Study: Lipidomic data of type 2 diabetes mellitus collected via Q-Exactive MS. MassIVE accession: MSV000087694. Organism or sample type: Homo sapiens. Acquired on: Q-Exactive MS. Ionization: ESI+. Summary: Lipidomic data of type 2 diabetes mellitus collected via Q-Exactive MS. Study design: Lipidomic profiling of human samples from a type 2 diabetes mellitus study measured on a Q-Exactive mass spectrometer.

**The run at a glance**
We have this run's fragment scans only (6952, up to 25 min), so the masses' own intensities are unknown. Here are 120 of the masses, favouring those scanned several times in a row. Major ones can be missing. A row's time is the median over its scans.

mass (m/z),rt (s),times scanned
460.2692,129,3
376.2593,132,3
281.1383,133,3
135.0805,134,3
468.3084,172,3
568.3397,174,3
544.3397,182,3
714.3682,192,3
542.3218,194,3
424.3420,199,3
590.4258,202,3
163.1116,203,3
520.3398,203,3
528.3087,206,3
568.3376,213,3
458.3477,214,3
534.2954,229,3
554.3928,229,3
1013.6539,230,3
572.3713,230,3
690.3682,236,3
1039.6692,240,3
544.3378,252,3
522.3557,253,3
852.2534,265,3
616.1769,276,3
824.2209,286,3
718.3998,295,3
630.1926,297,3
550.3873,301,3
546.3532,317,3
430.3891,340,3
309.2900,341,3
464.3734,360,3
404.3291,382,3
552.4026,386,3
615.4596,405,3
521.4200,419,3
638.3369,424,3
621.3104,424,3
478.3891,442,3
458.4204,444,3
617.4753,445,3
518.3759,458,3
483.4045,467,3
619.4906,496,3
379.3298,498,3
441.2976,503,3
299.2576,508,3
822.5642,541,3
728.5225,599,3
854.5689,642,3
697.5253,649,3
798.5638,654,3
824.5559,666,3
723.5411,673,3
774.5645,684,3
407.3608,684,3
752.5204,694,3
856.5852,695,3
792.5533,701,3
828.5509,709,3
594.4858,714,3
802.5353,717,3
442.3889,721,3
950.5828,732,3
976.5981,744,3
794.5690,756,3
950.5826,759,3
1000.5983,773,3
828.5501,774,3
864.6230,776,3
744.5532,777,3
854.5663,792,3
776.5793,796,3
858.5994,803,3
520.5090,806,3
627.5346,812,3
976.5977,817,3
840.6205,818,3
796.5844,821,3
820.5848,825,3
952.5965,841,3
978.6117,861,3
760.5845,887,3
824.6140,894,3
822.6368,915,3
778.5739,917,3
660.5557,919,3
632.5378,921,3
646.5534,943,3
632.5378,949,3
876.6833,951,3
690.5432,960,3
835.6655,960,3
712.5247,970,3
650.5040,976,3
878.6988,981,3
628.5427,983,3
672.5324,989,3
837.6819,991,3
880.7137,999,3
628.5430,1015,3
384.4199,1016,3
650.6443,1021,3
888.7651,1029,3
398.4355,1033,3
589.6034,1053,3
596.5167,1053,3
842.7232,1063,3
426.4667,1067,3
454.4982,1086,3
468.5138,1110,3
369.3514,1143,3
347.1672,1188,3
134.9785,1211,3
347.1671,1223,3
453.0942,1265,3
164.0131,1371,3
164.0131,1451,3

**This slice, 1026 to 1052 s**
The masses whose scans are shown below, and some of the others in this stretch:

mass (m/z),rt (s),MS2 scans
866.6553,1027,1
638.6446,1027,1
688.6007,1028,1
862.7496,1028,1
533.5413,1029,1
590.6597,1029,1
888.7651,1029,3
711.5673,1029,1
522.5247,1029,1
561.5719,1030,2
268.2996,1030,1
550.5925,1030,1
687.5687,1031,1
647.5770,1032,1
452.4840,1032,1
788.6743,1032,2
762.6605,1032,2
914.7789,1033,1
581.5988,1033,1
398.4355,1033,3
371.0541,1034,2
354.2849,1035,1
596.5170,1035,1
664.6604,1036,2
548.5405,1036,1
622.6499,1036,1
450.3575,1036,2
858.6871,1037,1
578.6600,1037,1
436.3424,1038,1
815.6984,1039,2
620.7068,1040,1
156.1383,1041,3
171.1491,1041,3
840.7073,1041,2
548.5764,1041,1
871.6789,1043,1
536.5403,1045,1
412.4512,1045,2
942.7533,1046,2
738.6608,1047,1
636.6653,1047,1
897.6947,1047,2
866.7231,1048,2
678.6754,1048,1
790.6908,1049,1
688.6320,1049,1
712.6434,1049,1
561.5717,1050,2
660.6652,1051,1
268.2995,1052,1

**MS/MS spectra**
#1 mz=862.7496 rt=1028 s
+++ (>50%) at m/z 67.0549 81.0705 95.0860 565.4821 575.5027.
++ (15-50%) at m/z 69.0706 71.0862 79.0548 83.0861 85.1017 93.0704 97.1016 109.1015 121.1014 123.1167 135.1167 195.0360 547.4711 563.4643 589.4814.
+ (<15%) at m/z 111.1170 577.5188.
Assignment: Ion C53H100NO7+, likely [M+NH4]+ of C53H96O7; structure open. Estimated probability 0.91. Class: Glycerolipids.
Assigned peaks:
67.0549: C5H7+
69.0706: C5H9+
71.0862: C5H11+
79.0548: C6H7+
81.0705: C6H9+
83.0861: C6H11+
85.1017: C6H13+
93.0704: C7H9+
95.0860: C7H11+
97.1016: C7H13+
109.1015: C8H13+
111.1170: C8H15+
121.1014: C9H13+
123.1167: C9H15+
135.1167: C10H15+

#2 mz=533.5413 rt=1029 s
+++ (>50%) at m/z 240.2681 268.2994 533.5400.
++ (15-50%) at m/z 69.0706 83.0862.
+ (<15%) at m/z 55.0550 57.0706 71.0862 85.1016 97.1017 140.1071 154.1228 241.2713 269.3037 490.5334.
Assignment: Tentative composition C35H69N2O+.

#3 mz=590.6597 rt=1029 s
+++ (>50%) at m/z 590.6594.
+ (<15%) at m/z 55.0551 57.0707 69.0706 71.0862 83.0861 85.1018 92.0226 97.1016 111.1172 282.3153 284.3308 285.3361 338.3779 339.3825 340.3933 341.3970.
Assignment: Ion C41H84N+, likely [M]+ of C41H84N; structure open. Estimated probability 0.73. Class: Organonitrogen compounds.
Possible structures for C41H84N [M]+ (probability):
[(Z)-docos-13-enyl]-heptadecyl-dimethylazanium, CCCCCCCCC=CCCCCCCCCCCCC[N+](C)(C)CCCCCCCCCCCCCCCCC (0.21)
none of these (0.79)
Assigned peaks:
55.0551: C4H7+
57.0707: C4H9+
69.0706: C5H9+
71.0862: C5H11+
83.0861: C6H11+
85.1018: C6H13+
97.1016: C7H13+
111.1172: C8H15+
590.6594: C41H84N+ (precursor)

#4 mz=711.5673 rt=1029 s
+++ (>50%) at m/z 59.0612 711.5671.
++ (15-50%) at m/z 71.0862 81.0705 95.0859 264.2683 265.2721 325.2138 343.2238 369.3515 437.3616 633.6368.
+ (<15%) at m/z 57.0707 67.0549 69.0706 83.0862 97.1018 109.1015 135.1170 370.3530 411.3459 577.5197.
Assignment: Ion formula C47H76NaO3+; adduct and structure open. Another ion of the same compound would help confirm this.

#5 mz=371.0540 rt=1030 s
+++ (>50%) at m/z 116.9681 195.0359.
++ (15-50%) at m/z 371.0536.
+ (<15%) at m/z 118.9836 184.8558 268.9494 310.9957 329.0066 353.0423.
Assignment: Reads as metal adduct ion. Estimated probability 0.78.

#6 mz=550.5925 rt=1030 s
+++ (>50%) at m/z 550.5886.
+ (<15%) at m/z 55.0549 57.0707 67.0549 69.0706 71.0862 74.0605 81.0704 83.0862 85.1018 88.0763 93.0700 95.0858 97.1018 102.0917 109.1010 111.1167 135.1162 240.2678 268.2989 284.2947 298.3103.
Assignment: Small ions: 111.1167 C8H15+, 109.1010 C8H13+, 102.0917 C5H12NO+, 97.1018 C7H13+, 95.0858 C7H11+, 93.0700 C7H9+, 88.0763 C4H10NO+, 85.1018 C6H13+, 83.0862 C6H11+, 81.0704 C6H9+, 74.0605 C3H8NO+, 71.0862 C5H11+, 69.0706 C5H9+, 67.0549 C5H7+, 55.0549 C4H7+.

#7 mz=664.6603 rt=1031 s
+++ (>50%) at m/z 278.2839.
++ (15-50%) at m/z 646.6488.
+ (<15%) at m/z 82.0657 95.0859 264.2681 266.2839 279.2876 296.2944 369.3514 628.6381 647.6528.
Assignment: Ion formula C43H86NO3+; adduct and structure open.

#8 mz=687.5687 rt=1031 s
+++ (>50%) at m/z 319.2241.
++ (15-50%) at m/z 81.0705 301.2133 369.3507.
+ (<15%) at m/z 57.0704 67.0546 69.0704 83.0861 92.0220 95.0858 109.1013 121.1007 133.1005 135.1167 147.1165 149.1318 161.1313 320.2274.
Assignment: Tentative composition C45H76NaO3+.

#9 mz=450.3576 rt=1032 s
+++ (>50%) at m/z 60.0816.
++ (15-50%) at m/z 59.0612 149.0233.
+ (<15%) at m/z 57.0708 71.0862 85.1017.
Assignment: Small ions: 85.1017 C6H13+, 71.0862 C5H11+.

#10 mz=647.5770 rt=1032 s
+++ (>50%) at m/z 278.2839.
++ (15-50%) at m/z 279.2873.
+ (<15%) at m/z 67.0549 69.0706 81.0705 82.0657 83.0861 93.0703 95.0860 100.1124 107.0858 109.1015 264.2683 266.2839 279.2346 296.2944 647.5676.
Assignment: Tentative composition C45H75O2+. Another ion of the same compound would help confirm this. Some main peaks are unassigned, so the spectrum may be mixed.

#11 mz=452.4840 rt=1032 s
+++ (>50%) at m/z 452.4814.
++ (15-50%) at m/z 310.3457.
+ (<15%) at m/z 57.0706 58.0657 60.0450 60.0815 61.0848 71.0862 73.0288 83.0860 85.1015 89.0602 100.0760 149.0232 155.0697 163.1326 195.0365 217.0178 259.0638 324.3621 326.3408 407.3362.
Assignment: Tentative composition C30H62NO+.

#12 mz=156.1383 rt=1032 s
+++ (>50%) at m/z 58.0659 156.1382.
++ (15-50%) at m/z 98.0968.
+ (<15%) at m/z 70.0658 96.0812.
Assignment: [M+H]+ of C9H17NO; best candidate, uncertain: Triacetonamine, CC1(C)CC(=O)CC(C)(C)N1. Estimated probability 0.66.
Possible structures for C9H17NO [M+H]+ (probability):
Triacetonamine, CC1(C)CC(=O)CC(C)(C)N1 (0.66)
none of these (0.34)
Assigned peaks:
58.0659: C3H8N+ (C6H10O lost)
70.0658: C4H8N+ (C5H10O lost)
96.0812: C6H10N+ (C3H8O lost)
98.0968: C6H12N+ (C3H6O lost)
156.1382: C9H18NO+ (precursor)

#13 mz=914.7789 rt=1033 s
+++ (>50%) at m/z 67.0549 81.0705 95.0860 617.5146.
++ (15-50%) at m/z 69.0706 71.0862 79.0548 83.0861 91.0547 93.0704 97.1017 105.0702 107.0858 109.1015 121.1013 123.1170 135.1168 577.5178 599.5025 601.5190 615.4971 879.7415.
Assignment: Ion C57H104NO7+, likely [M+NH4]+ of C57H100O7; structure open. Estimated probability 0.79.
Assigned peaks:
67.0549: C5H7+
69.0706: C5H9+
71.0862: C5H11+
79.0548: C6H7+
81.0705: C6H9+
83.0861: C6H11+
91.0547: C7H7+
93.0704: C7H9+
95.0860: C7H11+
97.1017: C7H13+
105.0702: C8H9+
107.0858: C8H11+
109.1015: C8H13+
121.1013: C9H13+
123.1170: C9H15+
135.1168: C10H15+
601.5190: C39H69O4+
617.5146: C39H69O5+

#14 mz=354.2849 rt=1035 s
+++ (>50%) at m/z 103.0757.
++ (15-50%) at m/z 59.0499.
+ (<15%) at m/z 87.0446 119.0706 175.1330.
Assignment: Ion C17H40NO6+, likely [M+NH4]+ of C17H36O6; structure open. Estimated probability 0.95. Class: Organooxygen compounds.
Possible structures for C17H36O6 [M+NH4]+ (probability):
CCCCOCCOCCOCOCCOCCOCCCC (0.42)
none of these (0.58)
Assigned peaks:
59.0499: C3H7O+
87.0446: C4H7O2+
103.0757: C5H11O2+
119.0706: C5H11O3+
175.1330: C9H19O3+

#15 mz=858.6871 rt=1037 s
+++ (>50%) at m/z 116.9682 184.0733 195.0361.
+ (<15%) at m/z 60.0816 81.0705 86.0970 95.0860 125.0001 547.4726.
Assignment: Small ions: 95.0860 C7H11+, 86.0970 C5H12N+, 81.0705 C6H9+.

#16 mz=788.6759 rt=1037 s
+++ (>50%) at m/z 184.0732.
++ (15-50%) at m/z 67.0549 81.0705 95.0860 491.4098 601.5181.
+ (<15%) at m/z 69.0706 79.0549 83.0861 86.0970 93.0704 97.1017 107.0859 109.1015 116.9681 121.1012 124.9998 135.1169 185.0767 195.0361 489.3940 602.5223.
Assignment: The ion is best explained as C49H90NO6+.
Assigned peaks:
67.0549: C5H7+
69.0706: C5H9+
79.0549: C6H7+
81.0705: C6H9+
83.0861: C6H11+
86.0970: C5H12N+
93.0704: C7H9+
95.0860: C7H11+
97.1017: C7H13+
107.0859: C8H11+
109.1015: C8H13+
121.1012: C9H13+
135.1169: C10H15+
489.3940: C31H53O4+
491.4098: C31H55O4+

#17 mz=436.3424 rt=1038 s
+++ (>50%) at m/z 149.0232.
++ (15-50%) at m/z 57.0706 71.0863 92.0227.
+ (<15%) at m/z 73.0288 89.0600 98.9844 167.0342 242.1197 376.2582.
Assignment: Ion C26H46NO4+, likely [M+NH4]+ of C26H42O4; structure open. Estimated probability 0.88. Class: Benzene and substituted derivatives.
Possible structures for C26H42O4 [M+NH4]+ (probability):
Dinonyl phthalate, CCCCCCCCCOC(=O)c1ccccc1C(=O)OCCCCCCCCC (0.11)
Octyl decyl phthalate, CCCCCCCCCCOC(=O)c1ccccc1C(=O)OCCCCCCCC (0.05)
1-O-heptyl 2-O-undecyl benzene-1,2-dicarboxylate, CCCCCCCCCCCOC(=O)c1ccccc1C(=O)OCCCCCCC (0.04)
bis(2-ethylheptyl) benzene-1,2-dicarboxylate, CCCCCC(CC)COC(=O)c1ccccc1C(=O)OCC(CC)CCCCC (0.03)
none of these (0.77)
Assigned peaks:
57.0706: C4H9+
71.0863: C5H11+
73.0288: C3H5O2+
149.0232: C8H5O3+
167.0342: C8H7O4+

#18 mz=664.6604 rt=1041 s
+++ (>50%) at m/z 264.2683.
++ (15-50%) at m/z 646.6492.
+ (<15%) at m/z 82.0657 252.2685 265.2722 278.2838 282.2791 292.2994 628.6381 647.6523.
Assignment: Lipid: Cer 18:1;O2/25:0 (C43H85NO3, [M+H]+).
Assigned peaks:
82.0657: C5H8N+
252.2685: C17H34N+
282.2791: C18H36NO+

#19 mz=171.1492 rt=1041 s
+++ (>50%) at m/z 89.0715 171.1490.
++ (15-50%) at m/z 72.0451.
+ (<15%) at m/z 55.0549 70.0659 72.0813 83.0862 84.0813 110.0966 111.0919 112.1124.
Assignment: Ion C9H19N2O+, likely [M+H]+ of C9H18N2O; structure open. Estimated probability 0.92.
Possible structures for C9H18N2O [M+H]+ (probability):
3-Cyclohexyl-1,1-dimethylurea, CN(C)C(=O)NC1CCCCC1 (0.28)
none of these (0.72)
Assigned peaks:
55.0549: C4H7+
70.0659: C4H8N+
72.0451: C3H6NO+ (C6H13N lost)
72.0813: C4H10N+ (C5H9NO lost)
83.0862: C6H11+ (C3H8N2O lost)
84.0813: C5H10N+ (C4H9NO lost)
89.0715: C3H9N2O+ (C6H10 lost)
110.0966: C7H12N+ (C2H7NO lost)
111.0919: C6H11N2+ (C3H8O lost)
112.1124: C7H14N+ (C2H5NO lost)
171.1490: C9H19N2O+ (precursor)

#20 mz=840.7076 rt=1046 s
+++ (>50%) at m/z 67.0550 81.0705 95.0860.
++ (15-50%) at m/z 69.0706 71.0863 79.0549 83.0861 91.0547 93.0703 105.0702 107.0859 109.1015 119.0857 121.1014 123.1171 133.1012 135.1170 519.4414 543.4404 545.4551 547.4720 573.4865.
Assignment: Lipid: TG 50:6 (C53H90O6, [M+NH4]+). Only the total of carbons and double bonds is known.
Assigned peaks:
67.0550: C5H7+
69.0706: C5H9+
71.0863: C5H11+
79.0549: C6H7+
81.0705: C6H9+
83.0861: C6H11+
91.0547: C7H7+
93.0703: C7H9+
95.0860: C7H11+
105.0702: C8H9+
107.0859: C8H11+
109.1015: C8H13+
119.0857: C9H11+
121.1014: C9H13+
123.1171: C9H15+
133.1012: C10H13+
135.1170: C10H15+
519.4414: C33H59O4+
547.4720: C35H63O4+

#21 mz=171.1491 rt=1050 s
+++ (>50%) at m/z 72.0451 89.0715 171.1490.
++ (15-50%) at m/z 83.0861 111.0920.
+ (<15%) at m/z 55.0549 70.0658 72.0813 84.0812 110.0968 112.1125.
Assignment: Ion C9H19N2O+, likely [M+H]+ of C9H18N2O; structure open. Estimated probability 0.92.
Possible structures for C9H18N2O [M+H]+ (probability):
3-Cyclohexyl-1,1-dimethylurea, CN(C)C(=O)NC1CCCCC1 (0.28)
none of these (0.72)
Assigned peaks:
55.0549: C4H7+
70.0658: C4H8N+
72.0451: C3H6NO+ (C6H13N lost)
72.0813: C4H10N+ (C5H9NO lost)
83.0861: C6H11+ (C3H8N2O lost)
84.0812: C5H10N+ (C4H9NO lost)
89.0715: C3H9N2O+ (C6H10 lost)
110.0968: C7H12N+ (C2H7NO lost)
111.0920: C6H11N2+ (C3H8O lost)
112.1125: C7H14N+ (C2H5NO lost)
171.1490: C9H19N2O+ (precursor)

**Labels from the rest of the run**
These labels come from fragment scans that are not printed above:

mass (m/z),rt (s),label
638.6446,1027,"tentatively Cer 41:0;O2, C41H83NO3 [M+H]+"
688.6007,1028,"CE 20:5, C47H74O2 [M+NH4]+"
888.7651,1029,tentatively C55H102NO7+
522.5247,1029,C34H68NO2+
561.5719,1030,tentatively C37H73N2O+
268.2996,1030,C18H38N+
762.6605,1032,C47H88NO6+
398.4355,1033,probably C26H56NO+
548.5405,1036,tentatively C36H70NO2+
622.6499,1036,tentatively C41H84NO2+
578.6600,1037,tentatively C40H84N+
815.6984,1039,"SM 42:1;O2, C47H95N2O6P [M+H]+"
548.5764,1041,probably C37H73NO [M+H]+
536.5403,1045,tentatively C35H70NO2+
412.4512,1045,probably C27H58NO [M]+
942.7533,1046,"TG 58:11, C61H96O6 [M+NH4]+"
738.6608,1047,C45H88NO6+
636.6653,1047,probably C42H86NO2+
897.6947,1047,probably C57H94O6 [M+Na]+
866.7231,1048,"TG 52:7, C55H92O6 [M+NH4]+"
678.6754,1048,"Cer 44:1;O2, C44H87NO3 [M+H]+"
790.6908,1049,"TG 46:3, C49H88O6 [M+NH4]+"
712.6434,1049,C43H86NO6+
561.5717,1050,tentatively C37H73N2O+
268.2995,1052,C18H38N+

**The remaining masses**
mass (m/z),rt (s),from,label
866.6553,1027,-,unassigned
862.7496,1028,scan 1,probably C53H96O7 [M+NH4]+
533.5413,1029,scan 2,tentatively C35H69N2O+
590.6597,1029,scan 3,probably C41H84N [M]+
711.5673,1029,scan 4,probably C47H76NaO3+
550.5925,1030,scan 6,unassigned
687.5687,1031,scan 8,tentatively C45H76NaO3+
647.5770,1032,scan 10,tentatively C45H75O2+ (the spectrum may be mixed)
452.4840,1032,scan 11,tentatively C30H62NO+
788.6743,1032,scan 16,C49H90NO6+
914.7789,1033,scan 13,probably C57H100O7 [M+NH4]+
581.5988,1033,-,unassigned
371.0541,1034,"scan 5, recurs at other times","probably a metal adduct ion (perhaps background, or a peak's tail)"
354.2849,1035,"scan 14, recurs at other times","probably C17H36O6 [M+NH4]+ (perhaps background, or a peak's tail)"
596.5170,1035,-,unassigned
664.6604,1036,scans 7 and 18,"Cer 18:1;O2/25:0, C43H85NO3 [M+H]+"
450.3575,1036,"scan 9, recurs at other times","unassigned (perhaps background, or a peak's tail)"
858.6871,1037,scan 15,unassigned
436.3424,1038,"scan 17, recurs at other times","probably C26H42O4 [M+NH4]+ (perhaps background, or a peak's tail)"
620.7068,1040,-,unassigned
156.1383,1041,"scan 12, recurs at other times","tentatively Triacetonamine, C9H17NO [M+H]+, usually a lab contaminant (perhaps background, or a peak's tail)"
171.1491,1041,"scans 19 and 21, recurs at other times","probably C9H18N2O [M+H]+ (perhaps background, or a peak's tail)"
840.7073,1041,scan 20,"TG 50:6, C53H90O6 [M+NH4]+"
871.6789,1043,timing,probably [M+Na]+ of the molecule that gives 866.7231 (TG 52:7)
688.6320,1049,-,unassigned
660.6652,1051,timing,probably [M+H-H2O]+ of the molecule that gives 678.6754 (Cer 44:1;O2)

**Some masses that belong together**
- At 1048 s, 2 masses probably come from one molecule, TG 52:7 (C55H92O6): 866.7231 [M+NH4]+ and 871.6789 [M+Na]+.
- At 1048 s, 2 masses probably come from one molecule, Cer 44:1;O2 (C44H87NO3): 678.6754 [M+H]+ and 660.6652 [M+H-H2O]+.